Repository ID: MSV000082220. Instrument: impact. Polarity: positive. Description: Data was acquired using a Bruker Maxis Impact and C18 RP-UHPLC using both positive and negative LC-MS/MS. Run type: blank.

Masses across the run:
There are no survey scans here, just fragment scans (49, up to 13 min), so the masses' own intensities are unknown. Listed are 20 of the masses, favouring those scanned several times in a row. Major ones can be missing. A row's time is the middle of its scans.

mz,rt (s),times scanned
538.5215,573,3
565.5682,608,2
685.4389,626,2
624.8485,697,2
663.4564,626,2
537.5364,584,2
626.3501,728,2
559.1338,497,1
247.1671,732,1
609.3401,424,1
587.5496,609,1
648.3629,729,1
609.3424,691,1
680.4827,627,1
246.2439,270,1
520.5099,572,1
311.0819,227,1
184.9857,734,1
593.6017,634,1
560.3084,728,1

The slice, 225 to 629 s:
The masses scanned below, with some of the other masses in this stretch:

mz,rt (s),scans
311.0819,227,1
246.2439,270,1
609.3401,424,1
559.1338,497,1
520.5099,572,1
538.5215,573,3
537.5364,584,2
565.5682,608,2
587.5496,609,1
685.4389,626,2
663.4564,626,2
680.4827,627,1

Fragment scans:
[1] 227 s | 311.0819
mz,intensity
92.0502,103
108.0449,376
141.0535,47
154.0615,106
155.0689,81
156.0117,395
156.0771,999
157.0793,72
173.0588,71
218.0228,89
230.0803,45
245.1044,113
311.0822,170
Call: [M+H]+ of C12H14N4O4S, probably Sulfadimethoxine, COc1cc(NS(=O)(=O)c2ccc(N)cc2)nc(OC)n1. Likely class: Benzene and substituted derivatives.
Assigned peaks: 92.0502 = C6H6N+ from *c1ccc(N)cc1; 108.0449 = C6H6NO+; 141.0535 = C7H9O3+; 154.0615 = C6H8N3O2+ from *Nc1cc(OC)nc(OC)n1; 155.0689 = C8H11O3+; 156.0117 = C6H6NO2S+ from *S(=O)(=O)c1ccc(N)cc1; 156.0771 = C6H10N3O2+ from *Nc1cc(OC)nc(OC)n1; 218.0228 = C6H8N3O4S+ from *S(=O)(=O)Nc1cc(OC)nc(OC)n1; 245.1044 = C12H13N4O2+ loss of H2O2S; 311.0822 = precursor
Structure candidates for C12H14N4O4S [M+H]+, most likely first: 79% Sulfadimethoxine, COc1cc(NS(=O)(=O)c2ccc(N)cc2)nc(OC)n1; 9% sulphamoprine, COc1cc(OC)nc(NS(=O)(=O)c2ccc(N)cc2)n1; 5% Sulfadoxine, COc1ncnc(NS(=O)(=O)c2ccc(N)cc2)c1OC; 7% other

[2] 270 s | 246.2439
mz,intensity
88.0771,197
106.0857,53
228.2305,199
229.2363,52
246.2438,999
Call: The ion is C14H32NO2+. Likely class: Fatty Acyls.
Assigned peaks: 228.2305 = C14H30NO+ loss of H2O; 246.2438 = precursor

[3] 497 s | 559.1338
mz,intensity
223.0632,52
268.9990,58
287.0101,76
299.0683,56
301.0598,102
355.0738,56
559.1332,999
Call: Reads as siloxane background ion. This scan alone may not settle the call.

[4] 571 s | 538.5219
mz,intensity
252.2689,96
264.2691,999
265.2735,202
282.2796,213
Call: Cer 18:1;O2/16:0, C34H67NO3, [M+H]+ (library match). Double-bond positions are not determined. (ceramide).
Assigned peaks: 252.2689 = C17H34N+; 264.2691 = C18H34N+; 282.2796 = C18H36NO+

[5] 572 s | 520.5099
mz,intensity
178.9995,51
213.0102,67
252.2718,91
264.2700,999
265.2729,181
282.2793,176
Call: Elutes with scan 4, and together they fit one molecule, C34H67NO3, as [M+H]+ there and [M+H-H2O]+ here. Fragments are those of a ceramide. Mass fits Cer 18:1;O2/16:0, C34H67NO3, as [M+H-H2O]+. Double-bond positions are not determined.
Assigned peaks: 264.2700 = C18H34N+; 282.2793 = C18H36NO+

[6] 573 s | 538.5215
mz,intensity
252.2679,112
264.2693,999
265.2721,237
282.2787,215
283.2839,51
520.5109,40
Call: The fragments point to ceramide: Cer 18:1;O2/16:0, C34H67NO3, [M+H]+.
Assigned peaks: 252.2679 = C17H34N+; 264.2693 = C18H34N+; 282.2787 = C18H36NO+; 520.5109 = C34H66NO2+ loss of H2O

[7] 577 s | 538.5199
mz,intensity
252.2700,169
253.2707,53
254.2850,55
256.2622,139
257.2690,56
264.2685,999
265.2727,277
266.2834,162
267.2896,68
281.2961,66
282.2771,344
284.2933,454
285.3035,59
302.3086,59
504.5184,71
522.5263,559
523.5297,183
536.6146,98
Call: Level 3: Cer 18:1;O2/16:0 | C34H67NO3 | [M+H]+. Double-bond positions are not determined.
Assigned peaks: 252.2700 = C17H34N+; 254.2850 = C17H36N+; 256.2622 = C16H34NO+; 264.2685 = C18H34N+; 266.2834 = C18H36N+; 282.2771 = C18H36NO+; 284.2933 = C18H38NO+

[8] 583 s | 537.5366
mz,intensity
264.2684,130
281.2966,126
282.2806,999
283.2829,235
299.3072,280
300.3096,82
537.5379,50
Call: Tentatively N-[2-(hexadecanoylamino)ethyl]hexadecanamide, CCCCCCCCCCCCCCCC(=O)NCCNC(=O)CCCCCCCCCCCCCCC or a related isomer (C34H68N2O2, [M+H]+). Likely class: Fatty Acyls.
Assigned peaks: 264.2684 = C18H34N+; 281.2966 = C18H37N2+; 282.2806 = C18H36NO+; 299.3072 = C18H39N2O+; 537.5379 = precursor

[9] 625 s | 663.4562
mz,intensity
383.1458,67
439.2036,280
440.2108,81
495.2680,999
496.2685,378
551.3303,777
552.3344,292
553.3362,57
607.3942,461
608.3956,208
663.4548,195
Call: Level 2: Tris(2,4-di-tert-butylphenyl)phosphate | C42H63O4P | [M+H]+ | CC(C)(C)c1ccc(OP(=O)(Oc2ccc(C(C)(C)C)cc2C(C)(C)C)Oc2ccc(C(C)(C)C)cc2C(C)(C)C)c(C(C)(C)C)c1 Isomers are not excluded. Class: Organic acids and derivatives / Organic phosphoric acids and derivatives.
Assigned peaks: 439.2036 = C26H32O4P+; 495.2680 = C30H40O4P+; 551.3303 = C34H48O4P+; 607.3942 = C38H56O4P+ loss of C4H8; 663.4548 = precursor

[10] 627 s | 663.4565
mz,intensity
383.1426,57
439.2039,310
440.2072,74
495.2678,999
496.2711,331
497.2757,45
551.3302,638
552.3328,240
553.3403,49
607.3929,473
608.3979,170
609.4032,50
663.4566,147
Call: C42H63O4P, seen as [M+H]+. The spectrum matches Tris(2,4-di-tert-butylphenyl)phosphate, CC(C)(C)c1ccc(OP(=O)(Oc2ccc(C(C)(C)C)cc2C(C)(C)C)Oc2ccc(C(C)(C)C)cc2C(C)(C)C)c(C(C)(C)C)c1 (MSI level 2). (Organic acids and derivatives / Organic phosphoric acids and derivatives).
Assigned peaks: 383.1426 = C22H24O4P+; 439.2039 = C26H32O4P+; 495.2678 = C30H40O4P+; 551.3302 = C34H48O4P+; 553.3403 = C34H50O4P+; 607.3929 = C38H56O4P+ loss of C4H8; 663.4566 = precursor

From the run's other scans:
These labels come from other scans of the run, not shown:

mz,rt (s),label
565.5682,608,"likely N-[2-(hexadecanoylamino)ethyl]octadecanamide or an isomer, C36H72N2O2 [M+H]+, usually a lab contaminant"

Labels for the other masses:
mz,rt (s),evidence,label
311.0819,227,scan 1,"likely Sulfadimethoxine, C12H14N4O4S [M+H]+, often an added standard"
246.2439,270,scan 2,C14H32NO2+
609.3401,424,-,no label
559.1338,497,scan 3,probably a siloxane background ion
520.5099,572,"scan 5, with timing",probably [M+H-H2O]+ of the molecule that gives 538.5215 (putatively Cer 18:1;O2/16:0)
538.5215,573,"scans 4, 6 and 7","putatively Cer 18:1;O2/16:0, C34H67NO3 [M+H]+"
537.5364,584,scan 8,"tentatively N-[2-(hexadecanoylamino)ethyl]hexadecanamide or an isomer, C34H68N2O2 [M+H]+, usually a lab contaminant"
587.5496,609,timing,"probably [M+Na]+ of the molecule that gives 565.5682 (likely N-[2-(hexadecanoylamino)ethyl]octadecanamide or an isomer), usually a lab contaminant"
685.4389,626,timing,"probably [M+Na]+ of the molecule that gives 663.4564 (putatively Tris(2,4-di-tert-butylphenyl)phosphate), usually a lab contaminant"
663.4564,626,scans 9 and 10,"putatively Tris(2,4-di-tert-butylphenyl)phosphate, C42H63O4P [M+H]+, usually a lab contaminant"
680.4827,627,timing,"probably [M+NH4]+ of the molecule that gives 663.4564 (putatively Tris(2,4-di-tert-butylphenyl)phosphate), usually a lab contaminant"

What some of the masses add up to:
- At 573 s, 2 masses probably come from one molecule, putatively Cer 18:1;O2/16:0 (C34H67NO3): 538.5215 [M+H]+ and 520.5099 [M+H-H2O]+.
- At 608 s, 2 masses probably come from one molecule, likely N-[2-(hexadecanoylamino)ethyl]octadecanamide or an isomer (C36H72N2O2), usually a lab contaminant: 565.5682 [M+H]+ and 587.5496 [M+Na]+.
- At 626 s, 3 masses probably come from one molecule, putatively Tris(2,4-di-tert-butylphenyl)phosphate (C42H63O4P), usually a lab contaminant: 663.4564 [M+H]+, 685.4389 [M+Na]+ and 680.4827 [M+NH4]+.